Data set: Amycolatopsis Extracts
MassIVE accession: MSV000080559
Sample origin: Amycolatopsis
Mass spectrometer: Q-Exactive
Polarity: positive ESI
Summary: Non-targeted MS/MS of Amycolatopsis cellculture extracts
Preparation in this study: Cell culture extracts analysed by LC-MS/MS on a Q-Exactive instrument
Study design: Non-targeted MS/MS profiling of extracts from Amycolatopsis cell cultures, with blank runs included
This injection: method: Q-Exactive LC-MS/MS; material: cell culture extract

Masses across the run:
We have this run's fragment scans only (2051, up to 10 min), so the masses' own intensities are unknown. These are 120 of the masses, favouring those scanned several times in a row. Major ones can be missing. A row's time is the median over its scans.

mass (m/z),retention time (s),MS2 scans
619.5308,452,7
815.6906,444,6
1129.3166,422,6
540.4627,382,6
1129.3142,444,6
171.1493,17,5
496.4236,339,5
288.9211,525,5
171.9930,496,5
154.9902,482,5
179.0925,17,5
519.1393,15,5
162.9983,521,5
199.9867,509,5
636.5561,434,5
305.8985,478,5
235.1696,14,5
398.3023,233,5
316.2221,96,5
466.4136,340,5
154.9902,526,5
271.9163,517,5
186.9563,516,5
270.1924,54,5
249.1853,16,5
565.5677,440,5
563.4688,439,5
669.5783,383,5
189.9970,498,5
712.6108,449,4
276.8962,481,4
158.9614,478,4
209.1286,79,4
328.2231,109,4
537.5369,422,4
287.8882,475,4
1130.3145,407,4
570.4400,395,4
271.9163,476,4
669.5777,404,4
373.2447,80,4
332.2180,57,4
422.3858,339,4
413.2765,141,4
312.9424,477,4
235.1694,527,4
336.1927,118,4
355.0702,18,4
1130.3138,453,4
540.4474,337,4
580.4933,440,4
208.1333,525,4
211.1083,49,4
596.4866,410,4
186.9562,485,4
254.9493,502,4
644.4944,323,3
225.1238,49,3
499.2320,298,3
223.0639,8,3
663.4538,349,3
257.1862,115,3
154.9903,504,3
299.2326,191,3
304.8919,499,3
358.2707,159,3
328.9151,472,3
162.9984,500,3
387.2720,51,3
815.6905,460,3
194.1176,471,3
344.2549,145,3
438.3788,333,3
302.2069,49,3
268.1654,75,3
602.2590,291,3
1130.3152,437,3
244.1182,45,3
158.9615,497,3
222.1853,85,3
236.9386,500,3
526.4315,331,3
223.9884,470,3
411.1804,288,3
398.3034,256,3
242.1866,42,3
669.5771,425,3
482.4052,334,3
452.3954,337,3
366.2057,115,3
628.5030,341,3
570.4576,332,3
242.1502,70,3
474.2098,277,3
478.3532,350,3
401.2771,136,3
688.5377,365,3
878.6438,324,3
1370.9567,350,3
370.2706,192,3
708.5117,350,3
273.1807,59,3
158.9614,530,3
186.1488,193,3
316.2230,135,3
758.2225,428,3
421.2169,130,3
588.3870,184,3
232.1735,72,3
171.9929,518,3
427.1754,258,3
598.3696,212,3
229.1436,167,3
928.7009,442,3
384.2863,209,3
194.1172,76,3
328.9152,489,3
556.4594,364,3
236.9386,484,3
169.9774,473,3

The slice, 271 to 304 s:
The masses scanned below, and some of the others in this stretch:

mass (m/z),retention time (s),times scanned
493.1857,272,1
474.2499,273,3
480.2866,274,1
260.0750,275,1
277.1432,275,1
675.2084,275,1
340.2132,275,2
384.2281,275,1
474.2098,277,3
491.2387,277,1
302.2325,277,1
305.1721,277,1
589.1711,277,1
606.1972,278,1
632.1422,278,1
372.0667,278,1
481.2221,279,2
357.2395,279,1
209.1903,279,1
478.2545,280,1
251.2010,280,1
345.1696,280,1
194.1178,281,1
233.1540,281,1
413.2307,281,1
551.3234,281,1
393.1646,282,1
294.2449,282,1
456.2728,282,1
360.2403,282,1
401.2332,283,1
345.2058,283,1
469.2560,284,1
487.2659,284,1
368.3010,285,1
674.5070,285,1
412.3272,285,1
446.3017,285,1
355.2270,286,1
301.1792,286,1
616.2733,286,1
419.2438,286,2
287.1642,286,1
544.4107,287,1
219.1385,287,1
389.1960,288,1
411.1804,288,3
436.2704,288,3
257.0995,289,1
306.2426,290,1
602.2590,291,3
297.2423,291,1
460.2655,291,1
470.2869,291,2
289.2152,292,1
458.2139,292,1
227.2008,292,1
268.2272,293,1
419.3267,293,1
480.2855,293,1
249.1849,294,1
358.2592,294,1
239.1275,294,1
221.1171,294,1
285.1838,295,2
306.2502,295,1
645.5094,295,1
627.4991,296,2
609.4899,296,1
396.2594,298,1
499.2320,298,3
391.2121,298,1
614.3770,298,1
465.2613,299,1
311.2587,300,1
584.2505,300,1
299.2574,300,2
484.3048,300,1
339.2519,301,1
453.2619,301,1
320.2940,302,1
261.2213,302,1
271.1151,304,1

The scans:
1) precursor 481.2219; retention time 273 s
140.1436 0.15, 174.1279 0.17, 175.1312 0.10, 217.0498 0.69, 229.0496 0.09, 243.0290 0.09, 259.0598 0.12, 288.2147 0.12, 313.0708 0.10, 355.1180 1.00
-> By mass alone: 174.1279 C12H16N+, 140.1436 C9H18N+.

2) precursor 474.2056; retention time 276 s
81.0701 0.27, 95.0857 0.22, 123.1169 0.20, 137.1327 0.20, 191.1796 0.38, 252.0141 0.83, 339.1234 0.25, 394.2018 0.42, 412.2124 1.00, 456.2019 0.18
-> By mass alone: 137.1327 C10H17+, 123.1169 C9H15+, 95.0857 C7H11+, 81.0701 C6H9+.

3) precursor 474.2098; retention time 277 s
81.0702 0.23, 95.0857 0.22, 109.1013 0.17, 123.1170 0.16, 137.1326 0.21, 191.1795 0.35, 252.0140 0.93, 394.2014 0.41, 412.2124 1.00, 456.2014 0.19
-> Likely formula C25H31NO8 ([M+H]+, ion C25H32NO8+).
Annotated peaks:
  81.0702 C6H9+
  95.0857 C7H11+
  109.1013 C8H13+
  123.1170 C9H15+
  137.1326 C10H17+
  191.1795 C14H23+
  252.0140 C10H6NO7+
  394.2014 C24H28NO4+ loss of CH4O4
  412.2124 C24H30NO5+ loss of CH2O3
  456.2014 C25H30NO7+ loss of H2O

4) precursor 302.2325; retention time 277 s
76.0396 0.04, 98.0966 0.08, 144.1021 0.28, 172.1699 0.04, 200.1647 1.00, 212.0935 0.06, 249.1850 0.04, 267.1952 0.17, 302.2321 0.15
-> The ion is C16H32NO4+.
Annotated peaks:
  76.0396 C2H6NO2+
  98.0966 C6H12N+
  144.1021 C7H14NO2+ loss of C9H18O2
  200.1647 C11H22NO2+ loss of C5H10O2
  267.1952 C16H27O3+ loss of H2O + NH3
  302.2321 C16H32NO4+ precursor

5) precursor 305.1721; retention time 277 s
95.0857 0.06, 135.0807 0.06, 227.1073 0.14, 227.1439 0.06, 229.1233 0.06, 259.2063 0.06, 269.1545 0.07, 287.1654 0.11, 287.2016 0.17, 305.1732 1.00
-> Likely formula C16H26O4 ([M+Na]+, ion C16H26NaO4+).

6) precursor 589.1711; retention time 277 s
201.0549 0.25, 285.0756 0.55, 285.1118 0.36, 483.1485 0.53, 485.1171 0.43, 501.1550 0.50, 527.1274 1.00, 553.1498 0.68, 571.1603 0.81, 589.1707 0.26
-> Likely formula C32H28O11 ([M+H]+, ion C32H29O11+).
Annotated peaks:
  201.0549 C12H9O3+
  285.0756 C16H13O5+
  285.1118 C17H17O4+
  501.1550 C29H25O8+ loss of C3H4O3
  553.1498 C32H25O9+ loss of 2 H2O
  571.1603 C32H27O10+ loss of H2O
  589.1707 C32H29O11+ precursor

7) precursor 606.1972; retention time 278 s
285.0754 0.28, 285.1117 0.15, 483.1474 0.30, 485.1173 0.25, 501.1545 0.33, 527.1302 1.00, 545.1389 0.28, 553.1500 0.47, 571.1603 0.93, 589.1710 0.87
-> Elutes with scan 6, and the two masses fit one molecule, C32H28O11, as [M+H]+ there and [M+NH4]+ here. That would make the ion C32H32NO11+.
Annotated peaks:
  285.0754 C16H13O5+
  285.1117 C17H17O4+
  501.1545 C29H25O8+ loss of C3H7NO3
  553.1500 C32H25O9+ loss of 2 H2O + NH3
  571.1603 C32H27O10+ loss of H2O + NH3
  589.1710 C32H29O11+ loss of NH3

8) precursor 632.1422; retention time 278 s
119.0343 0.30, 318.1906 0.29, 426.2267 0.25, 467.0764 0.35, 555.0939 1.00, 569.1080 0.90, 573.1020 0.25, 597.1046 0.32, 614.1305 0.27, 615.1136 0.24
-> The ion is C32H26NO13+.
Annotated peaks:
  119.0343 C4H7O4+
  467.0764 C27H15O8+ loss of C5H11NO5
  555.0939 C30H19O11+ loss of C2H7NO2
  569.1080 C31H21O11+ loss of CH5NO2
  573.1020 C30H21O12+ loss of C2H5NO
  597.1046 C32H21O12+ loss of H2O + NH3
  614.1305 C32H24NO12+ loss of H2O
  615.1136 C32H23O13+ loss of NH3

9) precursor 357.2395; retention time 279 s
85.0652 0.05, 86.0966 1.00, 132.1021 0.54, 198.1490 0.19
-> Likely formula C18H32N2O5 ([M+H]+, ion C18H33N2O5+). Likely class: Carboxylic acids and derivatives.
Annotated peaks:
  85.0652 C5H9O+
  86.0966 C5H12N+
  132.1021 C6H14NO2+
  198.1490 C11H20NO2+ loss of C7H13NO3

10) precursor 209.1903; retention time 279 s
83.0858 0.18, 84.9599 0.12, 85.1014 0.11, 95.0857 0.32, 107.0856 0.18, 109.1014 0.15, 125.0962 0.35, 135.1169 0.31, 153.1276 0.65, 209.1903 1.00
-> The ion is C14H25O+.
Annotated peaks:
  83.0858 C6H11+ loss of C8H14O
  85.1014 C6H13+ loss of C8H12O
  95.0857 C7H11+ loss of C7H14O
  107.0856 C8H11+ loss of C6H14O
  109.1014 C8H13+ loss of C6H12O
  125.0962 C8H13O+ loss of C6H12
  135.1169 C10H15+ loss of C4H10O
  153.1276 C10H17O+ loss of C4H8
  209.1903 C14H25O+ precursor

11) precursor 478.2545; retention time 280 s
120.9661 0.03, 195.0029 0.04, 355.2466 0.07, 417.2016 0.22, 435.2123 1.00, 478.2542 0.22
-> A weak lead: LPE 15:0;O, C20H42NO8P, [M+Na]+.
Annotated peaks:
  355.2466 C18H36NaO5+ loss of C2H6NO3P
  417.2016 C18H35NaO7P+ loss of C2H7NO
  435.2123 C18H37NaO8P+ loss of C2H5N
  478.2542 C20H42NNaO8P+ precursor

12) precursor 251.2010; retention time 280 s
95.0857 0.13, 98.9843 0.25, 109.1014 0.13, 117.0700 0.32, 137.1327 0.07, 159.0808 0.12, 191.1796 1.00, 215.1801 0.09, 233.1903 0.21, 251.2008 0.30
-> C16H26O2, [M+H]+: Sclareolide or an isomer (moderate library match). CC1(C)CCCC2(C)C1CCC1(C)OC(=O)CC12.
Annotated peaks:
  95.0857 C7H11+ loss of C9H16O2
  109.1014 C8H13+ loss of C8H14O2
  137.1327 C10H17+ loss of C6H10O2
  191.1796 C14H23+ loss of C2H4O2
  215.1801 C16H23+ loss of 2 H2O
  233.1903 C16H25O+ loss of H2O
  251.2008 C16H27O2+ precursor

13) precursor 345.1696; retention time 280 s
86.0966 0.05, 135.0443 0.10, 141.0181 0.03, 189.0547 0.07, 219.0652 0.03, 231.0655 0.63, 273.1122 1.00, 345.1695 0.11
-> The ion is C20H25O5+.
Annotated peaks:
  135.0443 C8H7O2+
  189.0547 C11H9O3+ loss of C9H16O2
  231.0655 C13H11O4+ loss of C7H14O
  273.1122 C16H17O4+ loss of C4H8O
  345.1695 C20H25O5+ precursor

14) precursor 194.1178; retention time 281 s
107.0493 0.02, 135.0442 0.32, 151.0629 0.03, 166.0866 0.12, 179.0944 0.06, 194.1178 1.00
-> The ion is C11H16NO2+.
Structure candidates, most likely first:
  Ethyl 4-(dimethylamino)benzoate, CCOC(=O)c1ccc(N(C)C)cc1 as [M+H]+ (24%)
  2-ethoxy-4-[1-hydroxy-2-(methylamino)ethyl]phenol, CCOc1cc(C(O)CNC)ccc1O as [M+H-H2O]+ (7%)
  other (69%)
Annotated peaks:
  107.0493 C7H7O+ loss of C4H9NO
  135.0442 C8H7O2+ loss of C3H9N
  166.0866 C9H12NO2+ loss of C2H4
  179.0944 C10H13NO2+•
  194.1178 C11H16NO2+ precursor

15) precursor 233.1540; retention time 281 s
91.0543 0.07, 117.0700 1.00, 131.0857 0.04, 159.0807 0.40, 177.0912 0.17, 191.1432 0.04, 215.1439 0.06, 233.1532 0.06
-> The ion is C15H21O2+.
Annotated peaks:
  91.0543 C7H7+ loss of C8H14O2
  117.0700 C9H9+ loss of C6H12O2
  131.0857 C10H11+ loss of C5H10O2
  159.0807 C11H11O+ loss of C4H10O
  177.0912 C11H13O2+ loss of C4H8
  191.1432 C13H19O+ loss of C2H2O
  215.1439 C15H19O+ loss of H2O
  233.1532 C15H21O2+ precursor

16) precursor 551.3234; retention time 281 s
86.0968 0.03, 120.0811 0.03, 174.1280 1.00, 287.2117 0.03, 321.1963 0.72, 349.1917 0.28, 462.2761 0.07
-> Likely formula C31H42N4O5 ([M+H]+, ion C31H43N4O5+).
Annotated peaks:
  174.1280 C12H16N+
  321.1963 C21H25N2O+
  349.1917 C22H25N2O2+
  462.2761 C28H36N3O3+ loss of C3H7NO2

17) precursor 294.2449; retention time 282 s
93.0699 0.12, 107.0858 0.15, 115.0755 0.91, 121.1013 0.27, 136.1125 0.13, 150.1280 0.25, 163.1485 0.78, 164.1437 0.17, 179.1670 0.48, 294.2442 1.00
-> Likely formula C18H31NO2 ([M+H]+, ion C18H32NO2+).
Annotated peaks:
  93.0699 C7H9+
  107.0858 C8H11+ loss of C10H21NO2
  115.0755 C6H11O2+ loss of C12H21N
  121.1013 C9H13+ loss of C9H19NO2
  136.1125 C9H14N+ loss of C9H18O2
  150.1280 C10H16N+ loss of C8H16O2
  163.1485 C12H19+ loss of C6H13NO2
  164.1437 C11H18N+ loss of C7H14O2
  294.2442 C18H32NO2+ precursor

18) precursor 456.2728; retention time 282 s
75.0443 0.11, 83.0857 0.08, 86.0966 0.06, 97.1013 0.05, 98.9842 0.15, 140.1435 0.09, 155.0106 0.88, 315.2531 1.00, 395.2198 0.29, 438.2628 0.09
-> Comes out with scan 11, and together they fit one molecule, C20H42NO8P, as [M+Na]+ there and [M+H]+ here. So this ion is probably C20H43NO8P+.
Annotated peaks:
  75.0443 C3H7O2+
  83.0857 C6H11+
  86.0966 C5H12N+
  97.1013 C7H13+
  98.9842 H4O4P+
  140.1435 C9H18N+
  155.0106 C3H8O5P+
  315.2531 C18H35O4+ loss of C2H8NO4P
  395.2198 C18H36O7P+ loss of C2H7NO
  438.2628 C20H41NO7P+ loss of H2O

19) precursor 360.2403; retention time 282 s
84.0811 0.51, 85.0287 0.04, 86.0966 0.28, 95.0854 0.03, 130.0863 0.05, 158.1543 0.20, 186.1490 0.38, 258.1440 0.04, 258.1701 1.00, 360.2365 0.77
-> By mass alone: 158.1543 C9H20NO+, 86.0966 C5H12N+, 84.0811 C5H10N+. Often a marker: 86.0966 (leucine or isoleucine immonium), 84.0811 (lysine or pipecolate immonium); isomers are possible.

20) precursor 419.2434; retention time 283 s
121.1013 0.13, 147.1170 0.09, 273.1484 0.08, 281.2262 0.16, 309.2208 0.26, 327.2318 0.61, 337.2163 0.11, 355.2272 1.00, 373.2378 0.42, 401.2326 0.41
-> The ion is C24H35O6+.
Annotated peaks:
  121.1013 C9H13+
  147.1170 C11H15+
  273.1484 C17H21O3+ loss of C7H14O3
  281.2262 C21H29+ loss of C3H6O6
  309.2208 C22H29O+ loss of C2H6O5
  327.2318 C22H31O2+ loss of C2H4O4
  337.2163 C23H29O2+
  355.2272 C23H31O3+ loss of CH2O2 + H2O
  373.2378 C23H33O4+ loss of CH2O2
  401.2326 C24H33O5+ loss of H2O

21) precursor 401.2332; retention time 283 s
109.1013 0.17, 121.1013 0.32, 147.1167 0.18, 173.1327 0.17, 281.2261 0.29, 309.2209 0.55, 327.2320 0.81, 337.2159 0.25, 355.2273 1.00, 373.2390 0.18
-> The ion is C24H33O5+.
Annotated peaks:
  109.1013 C8H13+
  121.1013 C9H13+
  147.1167 C11H15+
  173.1327 C13H17+
  281.2261 C21H29+ loss of C3H4O5
  309.2209 C22H29O+ loss of C2H4O4
  327.2320 C22H31O2+ loss of C2H2O3
  337.2159 C23H29O2+ loss of CH2O2 + H2O
  355.2273 C23H31O3+ loss of CH2O2
  373.2390 C23H33O4+ loss of CO

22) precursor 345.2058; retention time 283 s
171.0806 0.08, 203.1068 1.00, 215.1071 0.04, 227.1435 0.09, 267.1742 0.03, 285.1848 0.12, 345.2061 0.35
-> The ion is C21H29O4+.
Annotated peaks:
  171.0806 C12H11O+ loss of C9H18O3
  203.1068 C13H15O2+ loss of C8H14O2
  227.1435 C16H19O+ loss of C5H10O3
  285.1848 C19H25O2+ loss of C2H4O2
  345.2061 C21H29O4+ precursor

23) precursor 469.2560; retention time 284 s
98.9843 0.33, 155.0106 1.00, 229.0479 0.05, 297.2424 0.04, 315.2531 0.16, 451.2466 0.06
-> Probably LPG 15:1, C21H41O9P, as [M+H]+.
Annotated peaks:
  98.9843 H4O4P+
  155.0106 C3H8O5P+
  229.0479 C6H14O7P+
  315.2531 C18H35O4+ loss of C3H7O5P
  451.2466 C21H40O8P+ loss of H2O

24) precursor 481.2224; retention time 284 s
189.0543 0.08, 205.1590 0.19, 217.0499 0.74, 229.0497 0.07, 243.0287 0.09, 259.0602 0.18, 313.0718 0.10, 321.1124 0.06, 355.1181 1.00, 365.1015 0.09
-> Tentative formulas, best first: C20H37N2O9S+ 0.09.

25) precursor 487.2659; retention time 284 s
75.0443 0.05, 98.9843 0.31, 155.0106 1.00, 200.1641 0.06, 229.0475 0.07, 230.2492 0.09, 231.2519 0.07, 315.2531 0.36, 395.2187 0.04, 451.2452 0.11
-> Tentative composition C21H44O10P+. This ion alone may not settle the call.
Annotated peaks:
  75.0443 C3H7O2+
  98.9843 H4O4P+
  155.0106 C3H8O5P+
  229.0475 C6H14O7P+
  315.2531 C18H35O4+ loss of C3H9O6P
  451.2452 C21H40O8P+ loss of 2 H2O

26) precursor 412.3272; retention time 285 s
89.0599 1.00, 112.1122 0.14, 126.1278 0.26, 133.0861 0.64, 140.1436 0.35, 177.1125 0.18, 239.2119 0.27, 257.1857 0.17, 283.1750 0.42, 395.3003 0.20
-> The ion is C20H46NO7+.
Annotated peaks:
  89.0599 C4H9O2+
  133.0861 C6H13O3+
  177.1125 C8H17O4+
  283.1750 C12H27O7+ loss of C8H19N
  395.3003 C20H43O7+ loss of NH3

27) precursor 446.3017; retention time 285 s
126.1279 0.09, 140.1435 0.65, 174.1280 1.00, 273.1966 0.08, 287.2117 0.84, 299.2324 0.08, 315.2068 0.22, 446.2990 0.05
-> Tentative composition C25H40N3O4+. Likely class: Carboxylic acids and derivatives.
Annotated peaks:
  126.1279 C8H16N+
  140.1435 C9H18N+
  174.1280 C12H16N+
  273.1966 C17H25N2O+ loss of C8H15NO3
  287.2117 C18H27N2O+ loss of C7H13NO3
  299.2324 C16H31N2O3+ loss of C9H9NO
  315.2068 C19H27N2O2+ loss of C6H13NO2
  446.2990 C25H40N3O4+ precursor

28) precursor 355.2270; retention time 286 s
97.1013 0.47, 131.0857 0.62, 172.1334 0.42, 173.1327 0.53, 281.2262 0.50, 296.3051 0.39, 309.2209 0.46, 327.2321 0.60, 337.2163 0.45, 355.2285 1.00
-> The ion is C23H31O3+.
Structure candidates for C23H30O3 [M+H]+, most likely first:
  CC(C)c1ccc2c(c1)CCC1C2(C)CCCC1(C)C1CC(=O)OC1=O (in silico) (10%)
  other (90%)
Annotated peaks:
  97.1013 C7H13+
  131.0857 C10H11+
  173.1327 C13H17+ loss of C10H14O3
  281.2262 C21H29+ loss of C2H2O3
  309.2209 C22H29O+ loss of CH2O2
  327.2321 C22H31O2+ loss of CO
  337.2163 C23H29O2+ loss of H2O
  355.2285 C23H31O3+ precursor

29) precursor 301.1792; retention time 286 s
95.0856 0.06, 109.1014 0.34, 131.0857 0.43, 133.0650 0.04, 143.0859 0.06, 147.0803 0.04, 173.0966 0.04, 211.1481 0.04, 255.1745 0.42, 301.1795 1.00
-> The ion is C19H25O3+.
Annotated peaks:
  95.0856 C7H11+
  109.1014 C8H13+ loss of C11H12O3
  131.0857 C10H11+ loss of C9H14O3
  133.0650 C9H9O+ loss of C10H16O2
  143.0859 C11H11+ loss of C8H14O3
  147.0803 C10H11O+ loss of C9H14O2
  173.0966 C12H13O+ loss of C7H12O2
  211.1481 C16H19+ loss of C3H6O3
  255.1745 C18H23O+ loss of CH2O2
  301.1795 C19H25O3+ precursor

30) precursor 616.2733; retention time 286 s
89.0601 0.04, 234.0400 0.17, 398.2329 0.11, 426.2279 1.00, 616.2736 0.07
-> Tentative formulas, best first: C30H43NNaO11+ 0.14; C32H42NO11+ 0.09.

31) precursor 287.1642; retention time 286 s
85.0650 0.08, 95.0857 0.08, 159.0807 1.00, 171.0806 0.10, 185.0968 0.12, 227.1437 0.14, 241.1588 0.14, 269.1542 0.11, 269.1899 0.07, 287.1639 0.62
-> The ion is C18H23O3+.
Annotated peaks:
  85.0650 C5H9O+
  95.0857 C7H11+ loss of C11H12O3
  159.0807 C11H11O+ loss of C7H12O2
  171.0806 C12H11O+ loss of C6H12O2
  185.0968 C13H13O+ loss of C5H10O2
  227.1437 C16H19O+ loss of C2H4O2
  241.1588 C17H21O+ loss of CH2O2
  269.1542 C18H21O2+ loss of H2O
  287.1639 C18H23O3+ precursor

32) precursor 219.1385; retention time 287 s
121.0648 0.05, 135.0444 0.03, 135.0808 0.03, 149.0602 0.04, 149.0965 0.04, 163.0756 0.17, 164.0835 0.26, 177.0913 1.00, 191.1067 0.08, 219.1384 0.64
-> The ion is C14H19O2+.
Structure candidates for C14H18O2 [M+H]+, most likely first:
  2,2,7,7-tetramethyl-3,6-dihydrofuro[3,2-g][1]benzofuran, CC1(C)Cc2ccc3c(c2O1)OC(C)(C)C3 (12%)
  3,8-dimethyl-2,3,4,7,8,9-hexahydropyrano[2,3-g]chromene, CC1COc2cc3c(cc2C1)OCC(C)C3 (5%)
  2,2-dimethyl-7-(2-methylprop-2-enoxy)-3H-1-benzofuran, C=C(C)COc1cccc2c1OC(C)(C)C2 (4%)
  other (79%)
Annotated peaks:
  121.0648 C8H9O+ loss of C6H10O
  149.0965 C10H13O+ loss of C4H6O
  163.0756 C10H11O2+ loss of C4H8
  164.0835 C10H12O2+•
  177.0913 C11H13O2+ loss of C3H6
  191.1067 C12H15O2+ loss of C2H4
  219.1384 C14H19O2+ precursor

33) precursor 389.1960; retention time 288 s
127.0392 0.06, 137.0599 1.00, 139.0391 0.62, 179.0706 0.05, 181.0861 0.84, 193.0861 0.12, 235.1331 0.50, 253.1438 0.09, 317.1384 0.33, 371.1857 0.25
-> The ion is C22H29O6+.
Annotated peaks:
  127.0392 C6H7O3+
  137.0599 C8H9O2+
  139.0391 C7H7O3+
  179.0706 C10H11O3+
  181.0861 C10H13O3+
  193.0861 C11H13O3+ loss of C11H16O3
  235.1331 C14H19O3+ loss of C8H10O3
  253.1438 C14H21O4+ loss of C8H8O2
  317.1384 C18H21O5+ loss of C4H8O
  371.1857 C22H27O5+ loss of H2O

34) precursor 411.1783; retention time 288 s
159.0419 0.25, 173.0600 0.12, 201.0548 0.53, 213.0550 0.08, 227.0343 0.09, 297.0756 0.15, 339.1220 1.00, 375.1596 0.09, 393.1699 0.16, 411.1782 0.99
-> The ion is C22H28NaO6+. This ion alone may not settle the call.

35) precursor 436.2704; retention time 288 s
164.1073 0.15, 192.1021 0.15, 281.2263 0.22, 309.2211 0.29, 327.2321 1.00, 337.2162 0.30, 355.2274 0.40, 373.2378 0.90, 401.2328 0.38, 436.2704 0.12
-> Tentatively CC(C)C1=CC23CCC4C(C)(C(=O)O)CCCC4(C)C2CC1C(C(=O)O)C3C(=O)O or a related isomer (C24H34O6, [M+NH4]+).
Structure candidates for C24H34O6 [M+NH4]+, most likely first:
  CC(C)C1=CC23CCC4C(C)(C(=O)O)CCCC4(C)C2CC1C(C(=O)O)C3C(=O)O (36%)
  CC(C)C1=CC23CCC4C(C)(C(=O)O)CCCC4(C)C2CC1C(OC=O)C3C(=O)O (6%)
  CC(C)C12C=C3C(CC4C(C)(C(=O)O)CCCC4(C)C3CC1)C(C(=O)O)C2C(=O)O (4%)
  other (54%)
Annotated peaks:
  164.1073 C10H14NO+
  192.1021 C11H14NO2+
  281.2263 C21H29+ loss of C3H9NO6
  309.2211 C22H29O+
  327.2321 C22H31O2+ loss of C2H7NO4
  337.2162 C23H29O2+
  355.2274 C23H31O3+
  373.2378 C23H33O4+ loss of CH5NO2
  401.2328 C24H33O5+ loss of H2O + NH3
  436.2704 C24H38NO6+ precursor

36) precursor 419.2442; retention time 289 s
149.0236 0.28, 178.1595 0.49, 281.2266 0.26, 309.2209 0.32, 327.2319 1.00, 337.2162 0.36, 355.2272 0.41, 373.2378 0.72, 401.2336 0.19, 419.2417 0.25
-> Comes out with scan 35, and the two masses fit one molecule, C24H34O6, as [M+NH4]+ there and [M+H]+ here. Tentatively CC(C)C1=CC23CCC4C(C)(C(=O)O)CCCC4(C)C2CC1C(C(=O)O)C3C(=O)O or a related isomer (C24H34O6, [M+H]+).
Structure candidates for C24H34O6 [M+H]+, most likely first:
  CC(C)C1=CC23CCC4C(C)(C(=O)O)CCCC4(C)C2CC1C(C(=O)O)C3C(=O)O (27%)
  CC(C)C1=CC23CCC4C(C)(C(=O)O)CCCC4(C)C2CC1C(OC=O)C3C(=O)O (3%)
  other (70%)
Annotated peaks:
  149.0236 C8H5O3+
  281.2266 C21H29+ loss of C3H6O6
  309.2209 C22H29O+ loss of C2H6O5
  327.2319 C22H31O2+ loss of C2H4O4
  337.2162 C23H29O2+
  355.2272 C23H31O3+ loss of CH2O2 + H2O
  373.2378 C23H33O4+ loss of CH2O2
  401.2336 C24H33O5+ loss of H2O
  419.2417 C24H35O6+ precursor

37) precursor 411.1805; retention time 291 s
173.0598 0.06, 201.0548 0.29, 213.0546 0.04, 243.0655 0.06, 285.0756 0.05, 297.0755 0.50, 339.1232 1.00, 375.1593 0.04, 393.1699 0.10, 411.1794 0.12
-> The ion is C24H27O6+.
Annotated peaks:
  173.0598 C11H9O2+
  201.0548 C12H9O3+
  213.0546 C13H9O3+ loss of C11H18O3
  243.0655 C14H11O4+ loss of C10H16O2
  285.0756 C16H13O5+ loss of C8H14O
  297.0755 C17H13O5+ loss of C7H14O
  339.1232 C20H19O5+ loss of C4H8O
  375.1593 C24H23O4+ loss of 2 H2O
  393.1699 C24H25O5+ loss of H2O
  411.1794 C24H27O6+ precursor

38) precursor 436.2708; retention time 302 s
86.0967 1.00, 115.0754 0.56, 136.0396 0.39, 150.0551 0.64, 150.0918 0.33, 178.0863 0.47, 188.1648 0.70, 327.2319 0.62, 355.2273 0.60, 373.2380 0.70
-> Tentative composition C24H38NO6+. This scan alone may not settle the call.
Annotated peaks:
  115.0754 C6H11O2+
  150.0551 C8H8NO2+
  150.0918 C9H12NO+
  178.0863 C10H12NO2+
  188.1648 C10H22NO2+
  327.2319 C22H31O2+ loss of C2H7NO4
  355.2273 C23H31O3+
  373.2380 C23H33O4+ loss of CH5NO2

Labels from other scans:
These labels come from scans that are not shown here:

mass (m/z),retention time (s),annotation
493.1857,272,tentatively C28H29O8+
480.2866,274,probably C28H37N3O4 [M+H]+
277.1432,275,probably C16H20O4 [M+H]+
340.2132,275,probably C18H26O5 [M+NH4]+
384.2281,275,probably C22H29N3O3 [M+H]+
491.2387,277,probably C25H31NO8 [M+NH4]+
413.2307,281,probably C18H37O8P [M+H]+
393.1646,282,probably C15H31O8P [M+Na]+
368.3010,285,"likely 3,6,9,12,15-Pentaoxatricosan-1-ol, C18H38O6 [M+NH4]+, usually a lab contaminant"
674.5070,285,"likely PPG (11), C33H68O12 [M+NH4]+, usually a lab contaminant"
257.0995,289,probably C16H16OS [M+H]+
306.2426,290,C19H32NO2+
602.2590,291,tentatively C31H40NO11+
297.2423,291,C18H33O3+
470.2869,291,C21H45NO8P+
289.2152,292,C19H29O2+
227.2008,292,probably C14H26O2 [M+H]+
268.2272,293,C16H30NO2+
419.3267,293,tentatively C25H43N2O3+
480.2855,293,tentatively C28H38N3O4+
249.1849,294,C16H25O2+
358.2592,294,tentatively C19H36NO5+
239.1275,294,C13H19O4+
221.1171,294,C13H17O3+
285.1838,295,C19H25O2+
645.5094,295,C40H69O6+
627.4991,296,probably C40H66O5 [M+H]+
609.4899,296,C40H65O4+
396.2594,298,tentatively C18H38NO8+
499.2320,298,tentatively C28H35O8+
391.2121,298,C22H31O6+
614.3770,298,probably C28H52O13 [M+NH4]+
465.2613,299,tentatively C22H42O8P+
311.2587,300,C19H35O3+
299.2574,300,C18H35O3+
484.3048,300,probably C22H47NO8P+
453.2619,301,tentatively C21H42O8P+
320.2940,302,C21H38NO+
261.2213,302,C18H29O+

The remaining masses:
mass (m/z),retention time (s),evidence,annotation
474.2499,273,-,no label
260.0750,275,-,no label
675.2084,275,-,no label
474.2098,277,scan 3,probably C25H31NO8 [M+H]+
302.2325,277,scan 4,C16H32NO4+
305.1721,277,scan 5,probably C16H26O4 [M+Na]+
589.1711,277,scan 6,probably C32H28O11 [M+H]+
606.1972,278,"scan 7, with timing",probably [M+NH4]+ of the molecule that gives 589.1711 (C32H28O11)
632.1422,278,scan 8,C32H26NO13+
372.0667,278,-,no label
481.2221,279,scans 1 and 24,no label
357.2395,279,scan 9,probably C18H32N2O5 [M+H]+
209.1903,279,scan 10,C14H25O+
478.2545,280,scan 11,"tentatively LPE 15:0;O, C20H42NO8P [M+Na]+"
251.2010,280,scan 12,"tentatively Sclareolide or an isomer, C16H26O2 [M+H]+"
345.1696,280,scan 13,C20H25O5+
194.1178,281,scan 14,C11H16NO2+
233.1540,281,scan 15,C15H21O2+
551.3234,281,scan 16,probably C31H42N4O5 [M+H]+
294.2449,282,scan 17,probably C18H31NO2 [M+H]+
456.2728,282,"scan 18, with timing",probably [M+H]+ of the molecule that gives 478.2545 (tentatively LPE 15:0;O)
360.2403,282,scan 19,no label
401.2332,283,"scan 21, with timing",probably [M+H-H2O]+ of the molecule that gives 419.2438 (C24H34O6)
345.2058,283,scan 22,C21H29O4+
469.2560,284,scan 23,"likely LPG 15:1, C21H41O9P [M+H]+"
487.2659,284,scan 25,tentatively C21H44O10P+
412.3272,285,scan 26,C20H46NO7+
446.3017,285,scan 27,tentatively C25H40N3O4+
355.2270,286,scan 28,C23H31O3+
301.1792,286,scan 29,C19H25O3+
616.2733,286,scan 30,no label
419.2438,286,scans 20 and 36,"tentatively CC(C)C1=CC23CCC4C(C)(C(=O)O)CCCC4(C)C2CC1C(C(=O)O)C3C(=O)O or an isomer, C24H34O6 [M+H]+"
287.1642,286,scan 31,C18H23O3+
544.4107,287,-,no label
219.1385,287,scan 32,C14H19O2+
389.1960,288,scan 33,C22H29O6+
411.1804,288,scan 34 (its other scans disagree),probably C22H28NaO6+
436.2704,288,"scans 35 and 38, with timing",probably [M+NH4]+ of the molecule that gives 419.2438 (C24H34O6)
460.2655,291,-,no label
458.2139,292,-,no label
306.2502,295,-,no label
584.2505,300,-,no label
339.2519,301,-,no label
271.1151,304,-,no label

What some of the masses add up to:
- At 277 s, 2 masses probably come from one molecule, C32H28O11: 589.1711 [M+H]+ and 606.1972 [M+NH4]+.
- At 280 s, 2 masses probably come from one molecule, tentatively LPE 15:0;O (C20H42NO8P): 478.2545 [M+Na]+ and 456.2728 [M+H]+.
- At 286 s, 3 masses probably come from one molecule, tentatively CC(C)C1=CC23CCC4C(C)(C(=O)O)CCCC4(C)C2CC1C(C(=O)O)C3C(=O)O or an isomer (C24H34O6): 419.2438 [M+H]+, 436.2704 [M+NH4]+ and 401.2332 [M+H-H2O]+.